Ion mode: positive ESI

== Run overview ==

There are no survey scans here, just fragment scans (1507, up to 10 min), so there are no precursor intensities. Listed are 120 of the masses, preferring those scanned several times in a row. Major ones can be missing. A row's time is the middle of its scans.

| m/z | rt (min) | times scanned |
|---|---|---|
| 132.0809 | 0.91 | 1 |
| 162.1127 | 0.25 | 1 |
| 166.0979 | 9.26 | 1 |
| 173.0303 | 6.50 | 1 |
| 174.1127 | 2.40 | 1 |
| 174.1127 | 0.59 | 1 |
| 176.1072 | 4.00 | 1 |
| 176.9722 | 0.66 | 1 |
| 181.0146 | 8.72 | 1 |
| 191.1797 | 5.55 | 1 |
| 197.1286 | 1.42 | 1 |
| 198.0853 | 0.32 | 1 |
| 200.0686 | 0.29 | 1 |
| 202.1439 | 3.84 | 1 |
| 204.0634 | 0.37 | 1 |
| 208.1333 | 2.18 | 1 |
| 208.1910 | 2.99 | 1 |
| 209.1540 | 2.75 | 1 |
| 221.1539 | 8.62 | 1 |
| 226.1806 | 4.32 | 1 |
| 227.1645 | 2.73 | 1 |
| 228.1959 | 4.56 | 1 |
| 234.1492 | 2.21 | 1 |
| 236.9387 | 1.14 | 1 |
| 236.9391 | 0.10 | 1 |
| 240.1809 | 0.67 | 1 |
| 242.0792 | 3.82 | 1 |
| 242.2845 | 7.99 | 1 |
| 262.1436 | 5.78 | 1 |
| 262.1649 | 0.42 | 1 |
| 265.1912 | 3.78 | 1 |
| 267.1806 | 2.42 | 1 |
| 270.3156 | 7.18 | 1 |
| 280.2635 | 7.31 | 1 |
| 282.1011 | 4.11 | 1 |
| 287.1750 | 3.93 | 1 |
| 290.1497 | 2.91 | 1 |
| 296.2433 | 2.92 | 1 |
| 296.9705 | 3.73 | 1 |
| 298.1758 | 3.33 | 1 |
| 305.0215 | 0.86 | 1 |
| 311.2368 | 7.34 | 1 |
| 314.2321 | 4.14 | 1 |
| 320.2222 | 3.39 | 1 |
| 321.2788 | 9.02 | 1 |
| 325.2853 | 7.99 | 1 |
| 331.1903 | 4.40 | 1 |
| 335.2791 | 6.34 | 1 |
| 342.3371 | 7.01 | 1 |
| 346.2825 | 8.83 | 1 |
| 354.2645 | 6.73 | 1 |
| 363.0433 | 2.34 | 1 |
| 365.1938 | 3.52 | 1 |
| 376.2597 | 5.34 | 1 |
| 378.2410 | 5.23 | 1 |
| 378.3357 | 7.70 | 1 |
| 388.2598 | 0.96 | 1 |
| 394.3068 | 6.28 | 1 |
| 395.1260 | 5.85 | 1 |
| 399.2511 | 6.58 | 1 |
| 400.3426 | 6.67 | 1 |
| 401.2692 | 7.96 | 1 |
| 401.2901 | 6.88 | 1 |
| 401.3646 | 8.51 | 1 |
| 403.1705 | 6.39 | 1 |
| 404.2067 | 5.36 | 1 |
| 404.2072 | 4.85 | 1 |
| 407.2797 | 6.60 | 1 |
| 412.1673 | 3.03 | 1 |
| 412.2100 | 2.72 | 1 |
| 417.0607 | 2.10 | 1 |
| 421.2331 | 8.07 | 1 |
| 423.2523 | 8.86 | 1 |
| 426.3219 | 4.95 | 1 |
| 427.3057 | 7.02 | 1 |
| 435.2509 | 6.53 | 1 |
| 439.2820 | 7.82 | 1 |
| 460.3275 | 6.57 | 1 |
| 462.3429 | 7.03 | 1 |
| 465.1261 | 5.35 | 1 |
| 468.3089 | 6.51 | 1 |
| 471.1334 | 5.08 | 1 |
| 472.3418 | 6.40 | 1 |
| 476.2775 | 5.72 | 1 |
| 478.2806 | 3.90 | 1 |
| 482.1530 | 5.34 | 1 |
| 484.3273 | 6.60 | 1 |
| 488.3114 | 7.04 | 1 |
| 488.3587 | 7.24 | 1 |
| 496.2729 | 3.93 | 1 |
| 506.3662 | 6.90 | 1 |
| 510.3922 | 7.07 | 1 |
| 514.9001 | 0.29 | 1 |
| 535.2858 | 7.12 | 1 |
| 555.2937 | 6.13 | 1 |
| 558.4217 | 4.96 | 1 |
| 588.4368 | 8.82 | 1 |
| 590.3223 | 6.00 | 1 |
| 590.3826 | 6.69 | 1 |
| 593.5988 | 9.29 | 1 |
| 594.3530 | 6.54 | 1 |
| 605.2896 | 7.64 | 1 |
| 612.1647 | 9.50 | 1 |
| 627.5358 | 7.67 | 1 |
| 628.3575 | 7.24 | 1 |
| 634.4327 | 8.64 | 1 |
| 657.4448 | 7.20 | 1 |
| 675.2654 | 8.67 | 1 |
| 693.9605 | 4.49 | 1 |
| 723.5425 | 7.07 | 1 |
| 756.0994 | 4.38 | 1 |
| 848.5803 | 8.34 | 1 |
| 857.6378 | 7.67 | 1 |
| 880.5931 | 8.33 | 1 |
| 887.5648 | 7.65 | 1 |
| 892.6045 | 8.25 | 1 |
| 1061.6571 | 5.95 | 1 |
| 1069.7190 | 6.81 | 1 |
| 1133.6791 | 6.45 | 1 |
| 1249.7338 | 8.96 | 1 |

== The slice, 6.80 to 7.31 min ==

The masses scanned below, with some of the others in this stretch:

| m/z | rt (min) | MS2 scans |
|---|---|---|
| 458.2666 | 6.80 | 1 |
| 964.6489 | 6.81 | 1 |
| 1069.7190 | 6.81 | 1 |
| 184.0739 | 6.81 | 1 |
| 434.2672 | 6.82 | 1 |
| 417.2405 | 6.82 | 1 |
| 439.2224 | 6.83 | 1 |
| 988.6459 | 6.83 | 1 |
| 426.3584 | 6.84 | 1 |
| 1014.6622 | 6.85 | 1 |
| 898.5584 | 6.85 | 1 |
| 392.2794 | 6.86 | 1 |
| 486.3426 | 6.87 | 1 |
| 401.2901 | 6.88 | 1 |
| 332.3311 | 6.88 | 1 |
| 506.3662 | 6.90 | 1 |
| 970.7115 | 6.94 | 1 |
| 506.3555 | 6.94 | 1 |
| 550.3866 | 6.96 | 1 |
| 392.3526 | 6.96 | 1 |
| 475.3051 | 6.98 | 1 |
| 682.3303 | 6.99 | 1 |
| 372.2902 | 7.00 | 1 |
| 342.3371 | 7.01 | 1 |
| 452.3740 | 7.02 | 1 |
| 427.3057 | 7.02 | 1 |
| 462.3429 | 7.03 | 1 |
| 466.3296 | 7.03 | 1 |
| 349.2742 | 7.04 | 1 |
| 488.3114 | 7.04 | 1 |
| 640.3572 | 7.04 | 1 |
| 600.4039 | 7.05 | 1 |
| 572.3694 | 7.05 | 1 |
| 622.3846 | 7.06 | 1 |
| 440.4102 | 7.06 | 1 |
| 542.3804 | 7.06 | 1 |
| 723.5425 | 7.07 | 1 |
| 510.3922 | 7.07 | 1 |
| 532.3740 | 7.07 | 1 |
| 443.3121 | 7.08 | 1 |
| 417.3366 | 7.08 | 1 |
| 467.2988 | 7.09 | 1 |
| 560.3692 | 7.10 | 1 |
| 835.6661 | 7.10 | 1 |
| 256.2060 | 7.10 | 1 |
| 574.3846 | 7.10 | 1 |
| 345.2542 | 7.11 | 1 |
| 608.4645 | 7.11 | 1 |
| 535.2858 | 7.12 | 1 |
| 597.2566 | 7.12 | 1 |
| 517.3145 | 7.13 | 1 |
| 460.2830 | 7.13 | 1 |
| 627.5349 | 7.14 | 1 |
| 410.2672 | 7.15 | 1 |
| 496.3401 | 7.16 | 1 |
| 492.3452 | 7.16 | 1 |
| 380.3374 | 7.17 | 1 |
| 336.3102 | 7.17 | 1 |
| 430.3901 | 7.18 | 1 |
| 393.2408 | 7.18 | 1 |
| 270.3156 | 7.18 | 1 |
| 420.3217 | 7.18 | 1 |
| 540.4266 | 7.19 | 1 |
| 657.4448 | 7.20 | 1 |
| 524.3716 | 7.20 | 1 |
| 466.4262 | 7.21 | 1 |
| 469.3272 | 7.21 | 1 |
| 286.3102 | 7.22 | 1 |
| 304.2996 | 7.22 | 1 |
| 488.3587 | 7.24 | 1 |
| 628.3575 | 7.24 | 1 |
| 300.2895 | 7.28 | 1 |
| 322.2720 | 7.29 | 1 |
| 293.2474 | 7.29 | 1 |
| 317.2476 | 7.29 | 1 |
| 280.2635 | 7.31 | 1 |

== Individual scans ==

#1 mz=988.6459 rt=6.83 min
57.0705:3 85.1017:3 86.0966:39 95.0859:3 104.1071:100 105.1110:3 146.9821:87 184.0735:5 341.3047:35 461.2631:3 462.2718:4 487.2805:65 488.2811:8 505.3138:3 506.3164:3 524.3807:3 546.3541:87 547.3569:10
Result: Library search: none. No confident formula. Low-mass fragments fit 104.1071 C5H14NO+, 86.0966 C5H12N+. Often a marker: 104.1071 (choline); isomers are possible.

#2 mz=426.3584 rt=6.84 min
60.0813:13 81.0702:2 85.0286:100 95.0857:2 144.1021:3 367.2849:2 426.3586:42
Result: The ion is C25H48NO4+. Likely class: Fatty Acyls.

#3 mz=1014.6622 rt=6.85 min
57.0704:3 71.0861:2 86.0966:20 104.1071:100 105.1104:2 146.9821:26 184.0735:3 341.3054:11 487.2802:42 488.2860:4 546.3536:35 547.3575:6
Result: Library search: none. No confident formula. Low-mass fragments fit 104.1071 C5H14NO+, 86.0966 C5H12N+. Often a marker: 104.1071 (choline); isomers are possible.

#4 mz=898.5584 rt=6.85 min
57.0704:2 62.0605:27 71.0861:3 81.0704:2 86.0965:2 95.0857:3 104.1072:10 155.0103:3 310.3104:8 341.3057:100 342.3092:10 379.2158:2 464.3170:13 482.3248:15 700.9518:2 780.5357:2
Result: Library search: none. No confident formula. Low-mass fragments fit 104.1072 C5H14NO+, 62.0605 C2H8NO+.

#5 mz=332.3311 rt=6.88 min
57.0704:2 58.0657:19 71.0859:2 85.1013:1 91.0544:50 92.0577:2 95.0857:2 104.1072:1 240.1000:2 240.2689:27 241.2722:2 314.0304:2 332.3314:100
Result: [M]+ of C23H42N: Benzyl-dimethyl-tetradecylammonium, CCCCCCCCCCCCCC[N+](C)(C)Cc1ccccc1, or an isomer much like it. Likely class: Benzene and substituted derivatives.

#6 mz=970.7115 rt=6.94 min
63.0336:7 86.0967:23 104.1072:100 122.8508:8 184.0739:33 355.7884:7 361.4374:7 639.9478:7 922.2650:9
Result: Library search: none. No confident formula. Low-mass fragments fit 104.1072 C5H14NO+, 86.0967 C5H12N+. Often a marker: 104.1072 (choline); isomers are possible.

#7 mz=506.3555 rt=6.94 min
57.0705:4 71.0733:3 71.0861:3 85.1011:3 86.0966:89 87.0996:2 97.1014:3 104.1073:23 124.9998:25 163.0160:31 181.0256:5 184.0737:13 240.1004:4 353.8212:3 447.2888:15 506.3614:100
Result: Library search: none. No confident formula. Low-mass fragments fit 104.1073 C5H14NO+, 86.0966 C5H12N+. Often a marker: 104.1073 (choline); isomers are possible.

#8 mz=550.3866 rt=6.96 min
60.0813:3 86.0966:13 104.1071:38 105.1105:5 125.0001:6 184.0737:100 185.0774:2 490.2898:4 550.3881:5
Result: LPC 20:1, C28H56NO7P, [M+H]+; lysophosphatidylcholine by its class-specific fragments. Double-bond position and branching are not determined.

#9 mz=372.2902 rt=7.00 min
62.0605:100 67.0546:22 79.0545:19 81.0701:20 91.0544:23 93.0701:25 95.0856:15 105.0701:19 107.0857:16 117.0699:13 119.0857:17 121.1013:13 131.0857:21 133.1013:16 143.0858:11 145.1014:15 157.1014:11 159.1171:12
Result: [M+H]+ of NAE 22:6, C24H37NO2 (rule-based lipid annotation).

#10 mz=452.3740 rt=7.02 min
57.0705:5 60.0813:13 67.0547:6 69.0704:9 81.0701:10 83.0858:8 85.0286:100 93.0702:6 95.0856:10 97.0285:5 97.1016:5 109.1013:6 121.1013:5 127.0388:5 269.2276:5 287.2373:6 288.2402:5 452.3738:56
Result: The ion is C27H50NO4+. Likely class: Fatty Acyls.

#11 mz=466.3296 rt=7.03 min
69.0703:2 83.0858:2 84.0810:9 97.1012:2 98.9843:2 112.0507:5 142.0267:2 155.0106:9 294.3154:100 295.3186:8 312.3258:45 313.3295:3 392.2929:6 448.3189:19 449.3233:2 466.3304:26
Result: Likely formula C23H48NO6P ([M+H]+, ion C23H49NO6P+). Likely class: Glycerophospholipids.

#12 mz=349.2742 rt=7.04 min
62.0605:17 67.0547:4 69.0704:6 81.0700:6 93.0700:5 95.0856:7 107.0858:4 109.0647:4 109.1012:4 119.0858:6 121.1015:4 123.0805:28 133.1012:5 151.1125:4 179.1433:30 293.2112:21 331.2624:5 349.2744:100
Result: The ion is C22H37O3+.
Candidates for C22H36O3 [M+H]+, with the chance of each:
  26% 12,15-Epoxy-13,14-dimethyleicosa-10,12,14-trienoic acid, CCCCCc1oc(C=CCCCCCCCCC(=O)O)c(C)c1C
  74% something else

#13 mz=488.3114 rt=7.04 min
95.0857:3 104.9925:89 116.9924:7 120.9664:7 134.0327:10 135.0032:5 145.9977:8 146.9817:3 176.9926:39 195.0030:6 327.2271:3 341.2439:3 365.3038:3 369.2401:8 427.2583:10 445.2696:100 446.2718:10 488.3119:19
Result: Appears at about the same time as scan 11, and together they fit one molecule, C23H48NO6P, as [M+H]+ there and [M+Na]+ here. A weak lead: LPE O-18:1, C23H48NO6P, [M+Na]+.

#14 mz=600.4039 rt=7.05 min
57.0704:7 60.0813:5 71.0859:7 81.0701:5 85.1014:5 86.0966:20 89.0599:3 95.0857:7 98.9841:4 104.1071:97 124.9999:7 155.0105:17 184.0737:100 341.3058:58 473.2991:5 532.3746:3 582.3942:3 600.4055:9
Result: LPC 24:4, C32H58NO7P, [M+H]+; lysophosphatidylcholine by its class-specific fragments.

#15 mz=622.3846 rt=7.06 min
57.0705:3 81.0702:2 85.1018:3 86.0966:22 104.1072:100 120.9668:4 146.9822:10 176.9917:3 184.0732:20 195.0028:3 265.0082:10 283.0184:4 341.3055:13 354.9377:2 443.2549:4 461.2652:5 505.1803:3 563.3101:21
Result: Elutes with scan 14, and the two masses fit one molecule, C32H58NO7P, as [M+H]+ there and [M+Na]+ here. A weak lead: LPC 24:4, C32H58NO7P, [M+Na]+.

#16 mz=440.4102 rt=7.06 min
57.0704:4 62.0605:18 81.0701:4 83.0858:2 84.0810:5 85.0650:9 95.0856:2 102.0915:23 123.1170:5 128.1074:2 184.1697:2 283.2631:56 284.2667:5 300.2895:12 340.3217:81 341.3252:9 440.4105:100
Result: Likely formula C27H53NO3 ([M+H]+, ion C27H54NO3+). Likely class: Fatty Acyls.
Candidates for C27H53NO3 [M+H]+, with the chance of each:
  20% CCCCCCCCCCCCCCCC(=O)OCCN1C(C)(C)CC(O)CC1(C)C (in silico)
  80% something else

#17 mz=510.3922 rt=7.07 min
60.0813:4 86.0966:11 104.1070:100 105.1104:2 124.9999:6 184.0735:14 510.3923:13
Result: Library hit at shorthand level: LPC O-18:0 | C26H56NO6P | [M+H]+. Class: ether lysophosphatidylcholine.

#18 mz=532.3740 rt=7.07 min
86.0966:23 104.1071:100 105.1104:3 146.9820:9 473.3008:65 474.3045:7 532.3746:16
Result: Comes out with scan 17, and the two masses fit one molecule, C26H56NO6P, as [M+H]+ there and [M+Na]+ here. C26H56NO6P, seen as [M+Na]+: LPC O-18:0. (ether lysophosphatidylcholine)

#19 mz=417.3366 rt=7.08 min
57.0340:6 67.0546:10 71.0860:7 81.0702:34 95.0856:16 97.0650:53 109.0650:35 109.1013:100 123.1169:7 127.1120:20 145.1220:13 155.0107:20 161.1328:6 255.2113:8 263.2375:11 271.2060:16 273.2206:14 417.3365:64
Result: Likely formula C27H44O3 ([M+H]+, ion C27H45O3+). Likely class: Steroids and steroid derivatives.
Candidates for C27H44O3 [M+H]+, with the chance of each:
  31% 20,22-Dihydroxycholest-4-en-3-one, CC(C)CCC(O)C(C)(O)C1CCC2C3CCC4=CC(=O)CCC4(C)C3CCC21C
  9% CC(C(O)CCC(C)(C)O)C1CCC2C3CCC4=CC(=O)CCC4(C)C3CCC12C
  8% CC(C)CC(O)CC(C)(O)C1CCC2C3CCC4=CC(=O)CCC4(C)C3CCC21C
  4% stachsterol, CC(C)(O)CCCC(C)(O)C1CCC2C3CCC4=CC(=O)CCC4(C)C3CCC21C
  48% something else

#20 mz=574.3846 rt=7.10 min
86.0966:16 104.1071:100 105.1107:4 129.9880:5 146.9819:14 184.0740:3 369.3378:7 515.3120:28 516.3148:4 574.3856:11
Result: Likely formula C28H58NO7P ([M+Na]+, ion C28H58NNaO7P+). Likely class: Glycerophospholipids.

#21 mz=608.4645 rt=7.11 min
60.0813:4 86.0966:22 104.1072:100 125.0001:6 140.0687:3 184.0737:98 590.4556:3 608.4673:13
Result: Lipid: LPC 24:0 (C32H66NO7P, [M+H]+).

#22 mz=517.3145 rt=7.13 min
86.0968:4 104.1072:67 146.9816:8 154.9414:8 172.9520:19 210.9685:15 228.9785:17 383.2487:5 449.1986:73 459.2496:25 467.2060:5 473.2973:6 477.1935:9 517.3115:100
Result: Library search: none. No confident formula. Low-mass fragments fit 104.1072 C5H14NO+, 86.0968 C5H12N+. Often a marker: 104.1072 (choline); isomers are possible.

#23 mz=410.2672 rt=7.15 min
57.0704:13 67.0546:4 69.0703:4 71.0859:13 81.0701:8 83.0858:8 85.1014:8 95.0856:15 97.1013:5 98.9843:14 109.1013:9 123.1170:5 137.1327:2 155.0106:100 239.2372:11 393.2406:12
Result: Likely CPA(16:0/0:0), CCCCCCCCCCCCCCCC(=O)OCC1COP(=O)(O)O1 or a close isomer (C19H37O6P, [M+NH4]+). Likely class: Glycerophospholipids.

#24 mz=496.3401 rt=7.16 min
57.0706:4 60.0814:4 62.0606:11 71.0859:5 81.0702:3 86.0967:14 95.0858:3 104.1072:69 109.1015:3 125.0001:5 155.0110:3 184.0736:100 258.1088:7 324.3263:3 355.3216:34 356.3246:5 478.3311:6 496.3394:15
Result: The ion is C24H51NO7P+. Likely class: Glycerophospholipids.

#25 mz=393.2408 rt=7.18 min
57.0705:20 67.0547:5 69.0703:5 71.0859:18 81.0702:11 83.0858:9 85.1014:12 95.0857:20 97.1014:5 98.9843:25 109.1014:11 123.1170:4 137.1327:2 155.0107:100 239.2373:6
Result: Appears at about the same time as scan 23, and the two masses fit one molecule, C19H37O6P, as [M+NH4]+ there and [M+H]+ here. That would make the ion C19H38O6P+.

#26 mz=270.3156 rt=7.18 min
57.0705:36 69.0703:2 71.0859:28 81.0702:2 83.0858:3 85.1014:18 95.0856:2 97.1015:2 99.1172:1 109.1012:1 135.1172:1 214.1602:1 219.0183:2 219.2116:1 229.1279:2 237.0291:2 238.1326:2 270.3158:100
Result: The ion is C18H40N+. Likely class: Organonitrogen compounds.

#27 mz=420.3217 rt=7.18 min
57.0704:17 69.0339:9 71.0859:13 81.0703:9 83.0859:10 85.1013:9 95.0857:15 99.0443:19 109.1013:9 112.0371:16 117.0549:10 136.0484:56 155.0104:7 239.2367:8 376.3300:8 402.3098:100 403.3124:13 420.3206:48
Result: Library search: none. No confident formula. Low-mass fragments fit 99.0443 C5H7O2+, 95.0857 C7H11+, 83.0859 C6H11+, 71.0859 C5H11+, 57.0704 C4H9+.

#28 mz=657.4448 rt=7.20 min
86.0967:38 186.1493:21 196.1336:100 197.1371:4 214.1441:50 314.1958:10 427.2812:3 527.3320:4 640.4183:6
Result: Putatively Enniatin B (C33H57N3O9, [M+NH4]+): CC(C)C1OC(=O)C(C(C)C)N(C)C(=O)C(C(C)C)OC(=O)C(C(C)C)N(C)C(=O)C(C(C)C)OC(=O)C(C(C)C)N(C)C1=O. Class: Organic acids and derivatives > Peptidomimetics.

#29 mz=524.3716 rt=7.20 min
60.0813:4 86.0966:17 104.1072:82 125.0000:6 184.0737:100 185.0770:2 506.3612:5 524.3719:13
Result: Lipid: LPC 18:0 (C26H54NO7P, [M+H]+).

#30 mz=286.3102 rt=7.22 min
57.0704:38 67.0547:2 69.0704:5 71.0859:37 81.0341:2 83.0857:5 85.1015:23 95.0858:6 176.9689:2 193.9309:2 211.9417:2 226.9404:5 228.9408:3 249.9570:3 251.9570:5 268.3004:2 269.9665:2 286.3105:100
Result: The ion is C18H40NO+.

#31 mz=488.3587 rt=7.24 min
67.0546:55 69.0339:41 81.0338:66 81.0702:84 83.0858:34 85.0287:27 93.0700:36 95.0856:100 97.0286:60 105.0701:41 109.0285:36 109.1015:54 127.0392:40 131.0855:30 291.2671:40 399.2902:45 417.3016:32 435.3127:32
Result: Best ion formula, uncertain: C26H50NO7+.

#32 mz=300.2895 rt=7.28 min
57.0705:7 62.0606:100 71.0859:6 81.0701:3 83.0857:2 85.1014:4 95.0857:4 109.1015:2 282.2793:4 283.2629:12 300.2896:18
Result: Level 2: Palmitoylethanolamide | C18H37NO2 | [M+H]+ | CCCCCCCCCCCCCCCC(=O)NCCO The spectrum does not place double bonds or branches. Class: Organic acids and derivatives / Carboximidic acids and derivatives.

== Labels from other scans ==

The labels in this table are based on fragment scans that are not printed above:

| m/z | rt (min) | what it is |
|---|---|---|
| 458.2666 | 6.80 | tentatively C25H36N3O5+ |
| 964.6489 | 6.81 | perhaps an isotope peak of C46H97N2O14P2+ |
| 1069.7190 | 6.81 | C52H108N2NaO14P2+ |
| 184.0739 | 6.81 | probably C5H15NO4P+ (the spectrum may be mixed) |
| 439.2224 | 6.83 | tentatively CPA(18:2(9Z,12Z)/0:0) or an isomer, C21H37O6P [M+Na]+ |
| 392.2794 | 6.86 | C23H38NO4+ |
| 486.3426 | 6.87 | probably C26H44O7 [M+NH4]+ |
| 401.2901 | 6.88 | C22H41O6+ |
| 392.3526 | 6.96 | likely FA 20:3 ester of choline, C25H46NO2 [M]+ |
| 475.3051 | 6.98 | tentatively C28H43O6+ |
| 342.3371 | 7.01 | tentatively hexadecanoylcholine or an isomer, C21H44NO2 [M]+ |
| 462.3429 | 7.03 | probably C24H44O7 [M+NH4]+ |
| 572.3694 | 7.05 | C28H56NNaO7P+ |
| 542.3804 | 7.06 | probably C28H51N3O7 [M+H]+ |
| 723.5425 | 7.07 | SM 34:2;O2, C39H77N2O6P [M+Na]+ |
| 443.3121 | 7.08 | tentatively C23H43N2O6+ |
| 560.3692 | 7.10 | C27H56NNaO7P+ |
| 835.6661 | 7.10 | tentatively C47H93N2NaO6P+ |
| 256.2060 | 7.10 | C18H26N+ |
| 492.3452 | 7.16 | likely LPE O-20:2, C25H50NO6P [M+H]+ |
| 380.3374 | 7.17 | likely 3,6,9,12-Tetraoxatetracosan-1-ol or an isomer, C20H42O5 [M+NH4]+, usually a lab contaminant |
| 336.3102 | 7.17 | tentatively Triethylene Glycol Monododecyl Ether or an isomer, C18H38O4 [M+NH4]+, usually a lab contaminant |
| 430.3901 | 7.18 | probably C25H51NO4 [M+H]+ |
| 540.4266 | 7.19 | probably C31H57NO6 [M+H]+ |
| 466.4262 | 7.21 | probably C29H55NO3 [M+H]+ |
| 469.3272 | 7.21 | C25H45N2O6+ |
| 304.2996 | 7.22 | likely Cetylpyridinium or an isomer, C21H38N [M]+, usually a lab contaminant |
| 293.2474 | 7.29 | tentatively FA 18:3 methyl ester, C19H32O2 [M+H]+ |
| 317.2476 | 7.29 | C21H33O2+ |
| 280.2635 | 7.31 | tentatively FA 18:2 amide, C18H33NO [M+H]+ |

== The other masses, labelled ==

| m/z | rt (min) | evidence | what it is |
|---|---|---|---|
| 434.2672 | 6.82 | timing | probably [M+NH4]+ of the molecule that gives 439.2224 (tentatively CPA(18:2(9Z,12Z)/0:0) or an isomer) |
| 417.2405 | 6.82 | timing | probably [M+H]+ of the molecule that gives 439.2224 (tentatively CPA(18:2(9Z,12Z)/0:0) or an isomer) |
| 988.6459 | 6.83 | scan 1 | unknown |
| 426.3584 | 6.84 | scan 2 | C25H48NO4+ |
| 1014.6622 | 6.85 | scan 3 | unknown |
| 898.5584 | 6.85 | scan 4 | unknown |
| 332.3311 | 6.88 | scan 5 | Benzyl-dimethyl-tetradecylammonium or an isomer, C23H42N [M]+, usually a lab contaminant |
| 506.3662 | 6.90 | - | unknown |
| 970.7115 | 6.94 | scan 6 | unknown |
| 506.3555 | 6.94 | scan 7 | unknown |
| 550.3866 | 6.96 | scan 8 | LPC 20:1, C28H56NO7P [M+H]+ |
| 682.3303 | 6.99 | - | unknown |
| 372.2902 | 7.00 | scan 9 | NAE 22:6, C24H37NO2 [M+H]+ |
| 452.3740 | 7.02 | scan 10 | C27H50NO4+ |
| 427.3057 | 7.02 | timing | probably [M+H-H2O]+ of the molecule that gives 462.3429 (C24H44O7) |
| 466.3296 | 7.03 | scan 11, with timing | probably [M+H]+ of the molecule that gives 488.3114 (tentatively LPE O-18:1) |
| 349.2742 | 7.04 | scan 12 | C22H37O3+ |
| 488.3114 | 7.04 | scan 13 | tentatively LPE O-18:1, C23H48NO6P [M+Na]+ |
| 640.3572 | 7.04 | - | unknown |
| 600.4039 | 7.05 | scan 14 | LPC 24:4, C32H58NO7P [M+H]+ |
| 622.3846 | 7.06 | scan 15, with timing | probably [M+Na]+ of the molecule that gives 600.4039 (LPC 24:4) |
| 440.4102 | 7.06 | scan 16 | probably C27H53NO3 [M+H]+ |
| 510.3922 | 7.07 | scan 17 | putatively LPC O-18:0, C26H56NO6P [M+H]+ |
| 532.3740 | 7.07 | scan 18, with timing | probably [M+Na]+ of the molecule that gives 510.3922 (putatively LPC O-18:0) |
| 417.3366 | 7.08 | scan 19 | probably C27H44O3 [M+H]+ |
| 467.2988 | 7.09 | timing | probably [M+Na]+ of the molecule that gives 462.3429 (C24H44O7) |
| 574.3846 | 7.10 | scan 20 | probably C28H58NO7P [M+Na]+ |
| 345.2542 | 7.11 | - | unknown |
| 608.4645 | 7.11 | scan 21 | LPC 24:0, C32H66NO7P [M+H]+ |
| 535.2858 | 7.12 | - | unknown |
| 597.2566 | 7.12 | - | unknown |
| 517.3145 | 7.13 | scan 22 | unknown |
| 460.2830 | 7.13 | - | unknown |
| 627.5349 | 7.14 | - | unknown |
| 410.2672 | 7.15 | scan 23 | likely CPA(16:0/0:0) or an isomer, C19H37O6P [M+NH4]+ |
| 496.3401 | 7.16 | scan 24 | C24H51NO7P+ |
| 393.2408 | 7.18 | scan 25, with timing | probably [M+H]+ of the molecule that gives 410.2672 (likely CPA(16:0/0:0) or an isomer) |
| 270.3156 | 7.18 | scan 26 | C18H40N+ |
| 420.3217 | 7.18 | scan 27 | unknown |
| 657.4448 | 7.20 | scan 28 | putatively Enniatin B, C33H57N3O9 [M+NH4]+ |
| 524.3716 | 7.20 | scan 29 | LPC 18:0, C26H54NO7P [M+H]+ |
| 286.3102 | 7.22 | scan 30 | C18H40NO+ |
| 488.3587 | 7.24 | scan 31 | tentatively C26H50NO7+ |
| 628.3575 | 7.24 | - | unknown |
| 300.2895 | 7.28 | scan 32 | putatively Palmitoylethanolamide or an isomer, C18H37NO2 [M+H]+ |
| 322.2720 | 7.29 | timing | probably [M+Na]+ of the molecule that gives 300.2895 (putatively Palmitoylethanolamide or an isomer) |

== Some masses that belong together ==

- At 6.83 min, 3 masses probably come from one molecule, tentatively CPA(18:2(9Z,12Z)/0:0) or an isomer (C21H37O6P): 439.2224 [M+Na]+, 417.2405 [M+H]+ and 434.2672 [M+NH4]+.
- At 7.03 min, 3 masses probably come from one molecule, C24H44O7: 462.3429 [M+NH4]+, 467.2988 [M+Na]+ and 427.3057 [M+H-H2O]+.
- At 7.04 min, 2 masses probably come from one molecule, tentatively LPE O-18:1 (C23H48NO6P): 488.3114 [M+Na]+ and 466.3296 [M+H]+.
- At 7.05 min, 2 masses probably come from one molecule, LPC 24:4 (C32H58NO7P): 600.4039 [M+H]+ and 622.3846 [M+Na]+.
- At 7.07 min, 2 masses probably come from one molecule, putatively LPC O-18:0 (C26H56NO6P): 510.3922 [M+H]+ and 532.3740 [M+Na]+.
- At 7.15 min, 2 masses probably come from one molecule, likely CPA(16:0/0:0) or an isomer (C19H37O6P): 410.2672 [M+NH4]+ and 393.2408 [M+H]+.
- At 7.28 min, 2 masses probably come from one molecule, putatively Palmitoylethanolamide or an isomer (C18H37NO2): 300.2895 [M+H]+ and 322.2720 [M+Na]+.